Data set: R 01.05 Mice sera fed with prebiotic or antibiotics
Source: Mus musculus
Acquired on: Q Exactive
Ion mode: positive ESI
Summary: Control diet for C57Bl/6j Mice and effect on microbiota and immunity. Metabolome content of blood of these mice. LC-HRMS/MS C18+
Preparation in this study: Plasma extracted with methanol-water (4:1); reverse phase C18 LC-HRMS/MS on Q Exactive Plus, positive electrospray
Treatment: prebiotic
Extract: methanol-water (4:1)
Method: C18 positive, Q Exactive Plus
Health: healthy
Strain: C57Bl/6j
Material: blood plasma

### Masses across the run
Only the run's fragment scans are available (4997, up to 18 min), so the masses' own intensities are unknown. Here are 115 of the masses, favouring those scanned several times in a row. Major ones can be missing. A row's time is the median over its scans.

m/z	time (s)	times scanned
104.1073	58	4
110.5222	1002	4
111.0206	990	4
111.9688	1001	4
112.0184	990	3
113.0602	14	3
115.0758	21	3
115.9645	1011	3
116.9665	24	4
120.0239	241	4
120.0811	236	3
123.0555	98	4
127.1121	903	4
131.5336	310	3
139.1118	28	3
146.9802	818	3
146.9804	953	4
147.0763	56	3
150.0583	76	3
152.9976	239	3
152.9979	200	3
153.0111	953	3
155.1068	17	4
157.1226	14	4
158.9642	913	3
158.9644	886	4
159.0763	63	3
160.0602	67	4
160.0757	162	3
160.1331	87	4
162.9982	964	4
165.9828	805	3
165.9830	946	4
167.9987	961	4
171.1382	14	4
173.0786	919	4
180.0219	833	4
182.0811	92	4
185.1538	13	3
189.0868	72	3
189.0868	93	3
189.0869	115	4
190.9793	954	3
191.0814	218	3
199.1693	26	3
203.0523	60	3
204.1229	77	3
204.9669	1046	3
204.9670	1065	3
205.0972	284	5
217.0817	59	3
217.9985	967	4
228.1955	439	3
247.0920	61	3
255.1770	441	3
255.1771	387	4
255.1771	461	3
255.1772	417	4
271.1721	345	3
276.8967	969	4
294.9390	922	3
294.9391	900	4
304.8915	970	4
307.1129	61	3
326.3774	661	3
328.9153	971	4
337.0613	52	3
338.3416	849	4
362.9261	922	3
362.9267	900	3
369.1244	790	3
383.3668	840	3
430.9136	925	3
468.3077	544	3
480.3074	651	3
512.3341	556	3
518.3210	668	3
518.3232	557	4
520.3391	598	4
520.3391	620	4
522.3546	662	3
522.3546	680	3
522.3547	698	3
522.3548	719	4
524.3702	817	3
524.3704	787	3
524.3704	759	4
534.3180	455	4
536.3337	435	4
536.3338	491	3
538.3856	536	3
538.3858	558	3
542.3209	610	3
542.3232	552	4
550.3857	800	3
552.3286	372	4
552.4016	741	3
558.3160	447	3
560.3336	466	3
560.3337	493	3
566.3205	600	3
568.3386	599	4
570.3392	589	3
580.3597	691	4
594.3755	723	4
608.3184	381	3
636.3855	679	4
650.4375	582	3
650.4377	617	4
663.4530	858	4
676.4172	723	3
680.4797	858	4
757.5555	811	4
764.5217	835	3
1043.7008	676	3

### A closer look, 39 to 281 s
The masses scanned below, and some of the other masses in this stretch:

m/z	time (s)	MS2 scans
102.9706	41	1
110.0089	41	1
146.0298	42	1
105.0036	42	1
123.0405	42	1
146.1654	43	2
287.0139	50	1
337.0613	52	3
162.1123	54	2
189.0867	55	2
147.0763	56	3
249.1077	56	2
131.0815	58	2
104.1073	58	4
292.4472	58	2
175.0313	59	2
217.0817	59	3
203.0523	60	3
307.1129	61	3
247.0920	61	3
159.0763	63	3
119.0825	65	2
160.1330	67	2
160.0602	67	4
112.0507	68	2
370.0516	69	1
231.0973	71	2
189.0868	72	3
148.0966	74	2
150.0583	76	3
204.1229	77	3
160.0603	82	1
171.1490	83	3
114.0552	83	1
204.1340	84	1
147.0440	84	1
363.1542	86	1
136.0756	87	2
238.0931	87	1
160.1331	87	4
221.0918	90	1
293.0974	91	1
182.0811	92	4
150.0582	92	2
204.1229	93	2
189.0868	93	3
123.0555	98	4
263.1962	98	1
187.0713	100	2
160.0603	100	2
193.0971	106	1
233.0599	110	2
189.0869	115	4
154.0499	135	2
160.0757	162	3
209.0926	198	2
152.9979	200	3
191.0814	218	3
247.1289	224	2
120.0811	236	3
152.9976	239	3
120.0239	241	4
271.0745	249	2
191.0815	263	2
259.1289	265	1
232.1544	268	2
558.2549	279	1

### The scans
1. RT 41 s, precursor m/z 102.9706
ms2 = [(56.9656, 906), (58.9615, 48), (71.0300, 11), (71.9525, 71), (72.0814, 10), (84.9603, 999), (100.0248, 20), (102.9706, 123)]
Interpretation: Likely inorganic or metal-containing ion.

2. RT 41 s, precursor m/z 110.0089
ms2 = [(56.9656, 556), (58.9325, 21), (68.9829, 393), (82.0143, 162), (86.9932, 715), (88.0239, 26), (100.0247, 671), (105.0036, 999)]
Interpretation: Probably not a sample metabolite as such: magnesium adduct ion, MgC3H4NO2+.

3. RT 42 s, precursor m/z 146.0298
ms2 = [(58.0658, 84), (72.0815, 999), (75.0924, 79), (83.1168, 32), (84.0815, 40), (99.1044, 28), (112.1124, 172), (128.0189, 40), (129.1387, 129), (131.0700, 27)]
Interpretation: No formula scored well. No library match.

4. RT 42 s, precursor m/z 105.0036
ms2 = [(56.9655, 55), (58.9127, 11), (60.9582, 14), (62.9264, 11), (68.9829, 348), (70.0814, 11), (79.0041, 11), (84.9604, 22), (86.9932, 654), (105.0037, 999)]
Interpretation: Probably not a sample metabolite as such: magnesium adduct ion, MgCH5O4+.

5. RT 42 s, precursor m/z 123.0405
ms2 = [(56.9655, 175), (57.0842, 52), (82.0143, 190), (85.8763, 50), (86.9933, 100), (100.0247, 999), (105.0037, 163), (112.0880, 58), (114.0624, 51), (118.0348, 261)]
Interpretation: Probably not a sample metabolite as such: magnesium adduct ion, MgC4H7N2O+.

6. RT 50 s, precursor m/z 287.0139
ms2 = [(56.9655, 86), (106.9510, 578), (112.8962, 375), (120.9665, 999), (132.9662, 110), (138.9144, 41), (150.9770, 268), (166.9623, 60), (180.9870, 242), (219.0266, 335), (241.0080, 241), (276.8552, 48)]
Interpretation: Likely inorganic or metal-containing ion.

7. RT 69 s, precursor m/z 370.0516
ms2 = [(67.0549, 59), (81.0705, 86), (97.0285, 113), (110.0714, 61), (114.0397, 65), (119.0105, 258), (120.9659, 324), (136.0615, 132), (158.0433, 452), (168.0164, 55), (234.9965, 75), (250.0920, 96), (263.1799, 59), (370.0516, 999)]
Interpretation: Putatively adenosine 5'-monophosphate (C10H14N5O7P, [M+Na]+): Nc1ncnc2c1ncn2C1OC(COP(=O)(O)O)C(O)C1O.
Peaks: 370.0516 precursor; 250.0920 C8H13N5NaO3+; 119.0105 C5H4NaO2+; 97.0285 C5H5O2+

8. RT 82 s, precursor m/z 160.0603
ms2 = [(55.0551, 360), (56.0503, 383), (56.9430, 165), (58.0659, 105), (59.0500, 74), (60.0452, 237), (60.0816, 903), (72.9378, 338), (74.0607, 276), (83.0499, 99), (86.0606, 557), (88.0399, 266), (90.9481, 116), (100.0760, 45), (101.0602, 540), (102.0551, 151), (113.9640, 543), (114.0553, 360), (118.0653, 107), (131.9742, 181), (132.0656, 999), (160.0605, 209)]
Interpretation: Best ion formula, uncertain: C6H10NO4+. Possibly formed in the source.
Peaks: 160.0605 precursor; 132.0656 C5H10NO3+ (loss of CO); 114.0553 C5H8NO2+ (loss of CH2O2); 102.0551 C4H8NO2+ (loss of C2H2O2); 101.0602 C5H9O2+ (loss of CHNO2); 88.0399 C3H6NO2+ (loss of C3H4O2); 86.0606 C4H8NO+ (loss of C2H2O3); 83.0499 C5H7O+ (loss of CH3NO3); 74.0607 C3H8NO+ (loss of C3H2O3); 60.0816 C3H10N+ (loss of C3O4); 60.0452 C2H6NO+; 59.0500 C3H7O+; 58.0659 C3H8N+; 56.0503 C3H6N+; 55.0551 C4H7+

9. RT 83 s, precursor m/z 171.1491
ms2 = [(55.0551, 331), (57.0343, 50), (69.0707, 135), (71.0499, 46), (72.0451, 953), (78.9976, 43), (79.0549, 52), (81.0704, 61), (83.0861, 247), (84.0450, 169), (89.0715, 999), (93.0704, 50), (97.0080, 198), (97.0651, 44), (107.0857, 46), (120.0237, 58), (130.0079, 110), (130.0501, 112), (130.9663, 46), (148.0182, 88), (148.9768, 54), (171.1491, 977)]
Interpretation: C9H19N2O+; most likely C9H18N2O as [M+H]+. No structure assigned.
Chance of each structure for C9H18N2O [M+H]+: 3-Cyclohexyl-1,1-dimethylurea, CN(C)C(=O)NC1CCCCC1: 37%; none of these: 63%
Peaks: 171.1491 precursor; 107.0857 C8H11+; 97.0651 C6H9O+ (loss of C3H10N2); 93.0704 C7H9+; 89.0715 C3H9N2O+ (loss of C6H10); 84.0450 C4H6NO+ (loss of C5H13N); 83.0861 C6H11+ (loss of C3H8N2O); 81.0704 C6H9+ (loss of C3H10N2O); 79.0549 C6H7+; 72.0451 C3H6NO+ (loss of C6H13N); 71.0499 C4H7O+; 69.0707 C5H9+; 57.0343 C3H5O+; 55.0551 C4H7+

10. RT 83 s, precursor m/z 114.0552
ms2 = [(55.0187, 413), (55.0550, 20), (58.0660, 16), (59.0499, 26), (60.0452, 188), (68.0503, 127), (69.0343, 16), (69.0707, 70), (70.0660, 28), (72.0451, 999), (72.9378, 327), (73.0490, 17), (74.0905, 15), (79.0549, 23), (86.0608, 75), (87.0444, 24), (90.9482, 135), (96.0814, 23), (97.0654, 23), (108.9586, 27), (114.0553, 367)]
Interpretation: Ion formula C5H8NO2+; adduct and structure open.
Chance of each structure: N-formyl-N-methylprop-2-enamide, C=CC(=O)N(C)C=O as [M+H]+: 6%; N-Acetyl-beta-alanine, CC(=O)NCCC(=O)O as [M+H-H2O]+: 5%; N-ethenyl-N-formylacetamide, C=CN(C=O)C(C)=O as [M+H]+: 3%; Glutarimide, O=C1CCCC(=O)N1 as [M+H]+: 3%; none of these: 83%
Peaks: 114.0553 precursor; 86.0608 C4H8NO+ (loss of CO); 72.0451 C3H6NO+ (loss of C2H2O); 68.0503 C4H6N+ (loss of CH2O2); 60.0452 C2H6NO+ (loss of C3H2O); 55.0187 C3H3O+ (loss of C2H5NO)

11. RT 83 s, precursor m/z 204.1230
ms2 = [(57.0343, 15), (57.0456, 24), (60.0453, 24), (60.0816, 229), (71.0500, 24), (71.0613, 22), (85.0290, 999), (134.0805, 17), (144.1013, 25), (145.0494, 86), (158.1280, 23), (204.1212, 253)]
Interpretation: Ion formula C9H18NO4+; adduct and structure open. Likely class: Carboxylic acids and derivatives.
Peaks: 204.1212 precursor; 145.0494 C6H9O4+ (loss of C3H9N); 85.0290 C4H5O2+; 60.0816 C3H10N+

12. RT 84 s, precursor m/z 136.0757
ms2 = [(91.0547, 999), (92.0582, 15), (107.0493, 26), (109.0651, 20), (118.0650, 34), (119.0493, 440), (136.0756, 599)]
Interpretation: Ion formula C8H10NO+; adduct and structure open. Possibly formed in the source.
Peaks: 136.0756 precursor; 119.0493 C8H7O+ (loss of NH3); 91.0547 C7H7+ (loss of CH3NO)

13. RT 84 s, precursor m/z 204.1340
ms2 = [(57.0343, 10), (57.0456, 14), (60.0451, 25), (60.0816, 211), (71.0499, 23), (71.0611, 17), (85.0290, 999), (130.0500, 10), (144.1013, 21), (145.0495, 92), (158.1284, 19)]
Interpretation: Best ion formula, uncertain: C8H18N3O3+.
Peaks: 85.0290 C4H5O2+; 60.0816 C3H10N+

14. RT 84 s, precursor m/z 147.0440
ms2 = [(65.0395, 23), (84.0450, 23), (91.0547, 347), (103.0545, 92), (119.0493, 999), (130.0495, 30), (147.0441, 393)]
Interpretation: Ion formula C9H7O2+; adduct and structure open. Possibly formed in the source.
Peaks: 147.0441 precursor; 119.0493 C8H7O+ (loss of CO); 103.0545 C8H7+ (loss of CO2); 91.0547 C7H7+ (loss of C2O2)

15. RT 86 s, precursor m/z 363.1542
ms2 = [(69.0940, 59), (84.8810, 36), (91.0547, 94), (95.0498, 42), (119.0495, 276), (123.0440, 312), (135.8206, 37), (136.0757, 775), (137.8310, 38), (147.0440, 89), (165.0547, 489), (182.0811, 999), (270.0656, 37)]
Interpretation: Ion formula C18H23N2O6+; adduct and structure open. Likely class: Carboxylic acids and derivatives.
Peaks: 182.0811 C9H12NO3+; 165.0547 C9H9O3+; 147.0440 C9H7O2+; 136.0757 C8H10NO+; 123.0440 C7H7O2+; 119.0495 C8H7O+; 95.0498 C6H7O+; 91.0547 C7H7+

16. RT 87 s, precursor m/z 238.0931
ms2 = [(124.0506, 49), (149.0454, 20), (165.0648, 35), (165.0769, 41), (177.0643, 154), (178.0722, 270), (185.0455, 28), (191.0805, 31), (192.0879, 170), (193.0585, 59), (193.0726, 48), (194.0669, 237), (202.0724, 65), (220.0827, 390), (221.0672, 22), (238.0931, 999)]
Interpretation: C9H11N5O3, seen as [M+H]+. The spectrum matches Biopterin, CC(O)C(O)c1cnc2[nH]c(N)nc(=O)c2n1 (MSI level 2).
Peaks: 238.0931 precursor; 221.0672 C9H9N4O3+ (loss of NH3); 220.0827 C9H10N5O2+ (loss of H2O); 202.0724 C9H8N5O+ (loss of 2 H2O); 194.0669 C7H8N5O2+ (loss of C2H4O); 193.0726 C8H9N4O2+ (loss of CH3NO); 192.0879 C8H10N5O+ (loss of CH2O2); 185.0455 C9H5N4O+ (loss of 2 H2O + NH3); 178.0722 C7H8N5O+ (loss of C2H4O2); 177.0643 C7H7N5O+•; 165.0769 C7H9N4O+ (loss of C2H3NO2); 149.0454 C6H5N4O+ (loss of C3H7NO2); 124.0506 C5H6N3O+

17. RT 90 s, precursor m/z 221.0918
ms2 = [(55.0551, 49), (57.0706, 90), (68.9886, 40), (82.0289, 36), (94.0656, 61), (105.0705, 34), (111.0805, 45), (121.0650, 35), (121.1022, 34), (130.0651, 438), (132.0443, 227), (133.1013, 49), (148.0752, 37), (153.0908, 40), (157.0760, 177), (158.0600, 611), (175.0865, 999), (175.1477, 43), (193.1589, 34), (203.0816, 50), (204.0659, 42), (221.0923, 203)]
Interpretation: C11H13N2O3+; most likely C11H12N2O3 as [M+H]+. No structure assigned.
Chance of each structure for C11H12N2O3 [M+H]+: Oxindolylalanine, NC(CC1C(=O)Nc2ccccc21)C(=O)O: 37%; O=C(O)C1CC2c3ccccc3NOC2N1: 4%; 2-(3-amino-2-oxo-3,4-dihydro-1H-quinolin-4-yl)acetic acid, NC1C(=O)Nc2ccccc2C1CC(=O)O: 4%; O=C(O)C1CC2(O)c3ccccc3NC2N1: 3%; none of these: 52%
Peaks: 221.0923 precursor; 204.0659 C11H10NO3+ (loss of NH3); 203.0816 C11H11N2O2+ (loss of H2O); 175.0865 C10H11N2O+ (loss of CH2O2); 158.0600 C10H8NO+ (loss of CH5NO2); 157.0760 C10H9N2+ (loss of CH2O2 + H2O); 133.1013 C10H13+ (loss of CN2O3); 132.0443 C8H6NO+ (loss of C3H7NO2); 130.0651 C9H8N+ (loss of C2H5NO3); 111.0805 C7H11O+; 94.0656 C6H8N+; 57.0706 C4H9+; 55.0551 C4H7+

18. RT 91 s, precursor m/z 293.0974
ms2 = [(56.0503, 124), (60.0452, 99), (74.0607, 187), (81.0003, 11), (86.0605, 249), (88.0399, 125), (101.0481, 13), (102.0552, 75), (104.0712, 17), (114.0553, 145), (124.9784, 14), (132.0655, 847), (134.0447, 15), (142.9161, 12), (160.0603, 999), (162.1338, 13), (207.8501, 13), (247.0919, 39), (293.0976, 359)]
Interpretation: [M+H]+, C10H16N2O8, O=C(O)CN(CCN(CC(=O)O)CC(=O)O)CC(=O)O, EDTA [level 2].
Peaks: 293.0976 precursor; 160.0603 C6H10NO4+ (*CCN(CC(=O)O)CC(=O)O); 132.0655 C5H10NO3+; 114.0553 C5H8NO2+; 104.0712 C4H10NO2+; 102.0552 C4H8NO2+; 88.0399 C3H6NO2+; 86.0605 C4H8NO+; 74.0607 C3H8NO+; 60.0452 C2H6NO+; 56.0503 C3H6N+

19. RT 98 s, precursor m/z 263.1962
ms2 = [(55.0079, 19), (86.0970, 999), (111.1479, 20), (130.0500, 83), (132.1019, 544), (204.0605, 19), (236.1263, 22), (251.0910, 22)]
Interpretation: Ion formula C12H27N2O4+; adduct and structure open. Likely class: Carboxylic acids and derivatives.
Peaks: 132.1019 C6H14NO2+; 130.0500 C5H8NO3+; 86.0970 C5H12N+

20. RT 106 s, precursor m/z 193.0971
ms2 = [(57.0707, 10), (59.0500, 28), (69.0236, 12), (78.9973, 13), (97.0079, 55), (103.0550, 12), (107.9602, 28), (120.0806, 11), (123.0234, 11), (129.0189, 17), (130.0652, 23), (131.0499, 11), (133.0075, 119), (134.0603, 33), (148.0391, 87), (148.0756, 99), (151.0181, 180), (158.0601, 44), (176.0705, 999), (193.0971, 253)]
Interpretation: Best ion formula, uncertain: C10H13N2O2+.
Chance of each structure for C10H12N2O2 [M+H]+: 3-(2-aminoethyl)-5-hydroxy-1,3-dihydroindol-2-one, NCCC1C(=O)Nc2ccc(O)cc21: 33%; none of these: 67%
Peaks: 193.0971 precursor; 176.0705 C10H10NO2+ (loss of NH3); 158.0601 C10H8NO+ (loss of H2O + NH3); 148.0756 C9H10NO+ (loss of CH3NO); 148.0391 C8H6NO2+ (loss of C2H7N)

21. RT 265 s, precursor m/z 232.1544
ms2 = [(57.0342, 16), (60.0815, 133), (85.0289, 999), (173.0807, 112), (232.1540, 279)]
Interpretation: Ion formula C11H22NO4+; adduct and structure open. Likely class: Fatty Acyls.
Peaks: 232.1540 precursor; 173.0807 C8H13O4+ (loss of C3H9N); 85.0289 C4H5O2+; 60.0815 C3H10N+

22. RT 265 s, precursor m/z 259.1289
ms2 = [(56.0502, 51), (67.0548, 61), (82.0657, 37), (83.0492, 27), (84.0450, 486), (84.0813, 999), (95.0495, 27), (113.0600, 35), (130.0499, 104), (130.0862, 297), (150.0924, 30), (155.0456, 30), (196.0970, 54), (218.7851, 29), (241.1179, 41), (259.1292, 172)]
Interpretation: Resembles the [M+H]+ spectrum of gamma-Glutamylleucine (CC(C)CC(N=C(O)CCC(N)C(=O)O)C(=O)O, m/z 261.1445); the precursor differs by -H2. 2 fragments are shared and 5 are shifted. So [M+H]+ of C11H18N2O5. Treat the relationship as a lead only.
Peaks: 259.1292 precursor; 196.0970 C10H14NO3+ (loss of CH5NO2); 150.0924 C9H12NO+; 130.0862 C6H12NO2+; 130.0499 C5H8NO3+; 84.0813 C5H10N+; 84.0450 C4H6NO+; 56.0502 C3H6N+

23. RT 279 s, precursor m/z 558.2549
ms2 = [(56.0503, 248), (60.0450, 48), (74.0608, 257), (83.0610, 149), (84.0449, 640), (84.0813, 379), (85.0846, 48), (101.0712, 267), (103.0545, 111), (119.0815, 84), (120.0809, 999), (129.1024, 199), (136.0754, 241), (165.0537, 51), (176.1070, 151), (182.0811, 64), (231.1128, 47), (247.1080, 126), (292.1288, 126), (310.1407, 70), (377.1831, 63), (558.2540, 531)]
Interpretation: No formula scored well. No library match.

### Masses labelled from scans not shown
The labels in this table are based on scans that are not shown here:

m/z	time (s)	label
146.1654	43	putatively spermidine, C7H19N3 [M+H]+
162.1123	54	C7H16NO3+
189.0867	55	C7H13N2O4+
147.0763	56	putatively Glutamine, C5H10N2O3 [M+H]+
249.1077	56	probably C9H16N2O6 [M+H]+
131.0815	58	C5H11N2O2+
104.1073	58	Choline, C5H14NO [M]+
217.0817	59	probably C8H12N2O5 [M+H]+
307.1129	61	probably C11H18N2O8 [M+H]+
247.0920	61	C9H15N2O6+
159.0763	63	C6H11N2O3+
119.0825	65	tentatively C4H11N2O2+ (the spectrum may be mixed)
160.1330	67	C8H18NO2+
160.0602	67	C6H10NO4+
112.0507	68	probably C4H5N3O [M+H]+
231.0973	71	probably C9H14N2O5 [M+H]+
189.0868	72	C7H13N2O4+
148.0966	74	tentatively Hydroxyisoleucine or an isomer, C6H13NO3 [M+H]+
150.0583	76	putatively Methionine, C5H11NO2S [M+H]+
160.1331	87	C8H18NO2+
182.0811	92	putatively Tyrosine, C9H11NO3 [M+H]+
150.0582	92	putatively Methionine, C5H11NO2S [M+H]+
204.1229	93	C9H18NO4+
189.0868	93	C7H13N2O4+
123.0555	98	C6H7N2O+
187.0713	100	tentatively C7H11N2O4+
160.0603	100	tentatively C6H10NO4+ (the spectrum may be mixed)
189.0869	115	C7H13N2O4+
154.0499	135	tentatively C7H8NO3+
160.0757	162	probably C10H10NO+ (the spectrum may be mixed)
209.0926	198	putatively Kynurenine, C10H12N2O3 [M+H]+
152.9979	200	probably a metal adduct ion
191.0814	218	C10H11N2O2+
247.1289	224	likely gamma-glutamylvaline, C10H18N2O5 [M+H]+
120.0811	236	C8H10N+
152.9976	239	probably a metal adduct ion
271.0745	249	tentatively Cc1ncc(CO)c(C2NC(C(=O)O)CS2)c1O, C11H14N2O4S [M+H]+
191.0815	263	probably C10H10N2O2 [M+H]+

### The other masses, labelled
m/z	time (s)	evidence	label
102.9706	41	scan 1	probably an inorganic or metal-containing ion
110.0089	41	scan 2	probably a magnesium adduct ion
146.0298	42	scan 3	unknown
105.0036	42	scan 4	probably a magnesium adduct ion
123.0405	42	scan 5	probably a magnesium adduct ion
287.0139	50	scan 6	probably an inorganic or metal-containing ion
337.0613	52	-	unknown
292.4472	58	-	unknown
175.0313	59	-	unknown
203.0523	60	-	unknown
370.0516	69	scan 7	putatively adenosine 5'-monophosphate, C10H14N5O7P [M+Na]+
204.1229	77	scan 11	C9H18NO4+
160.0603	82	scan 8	tentatively C6H10NO4+
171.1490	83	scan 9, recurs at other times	probably C9H18N2O [M+H]+ (perhaps background, or a peak's tail)
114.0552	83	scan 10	C5H8NO2+
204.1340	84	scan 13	tentatively C8H18N3O3+
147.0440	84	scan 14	C9H7O2+
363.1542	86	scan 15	C18H23N2O6+
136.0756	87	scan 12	C8H10NO+
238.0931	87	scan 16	putatively Biopterin, C9H11N5O3 [M+H]+
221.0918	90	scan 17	probably C11H12N2O3 [M+H]+
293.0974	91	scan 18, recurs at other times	putatively EDTA, C10H16N2O8 [M+H]+, usually a lab contaminant (perhaps background, or a peak's tail)
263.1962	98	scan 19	C12H27N2O4+
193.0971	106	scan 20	tentatively C10H13N2O2+
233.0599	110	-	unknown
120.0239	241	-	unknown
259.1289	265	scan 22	probably C11H18N2O5 [M+H]+
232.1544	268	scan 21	C11H22NO4+
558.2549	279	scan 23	unknown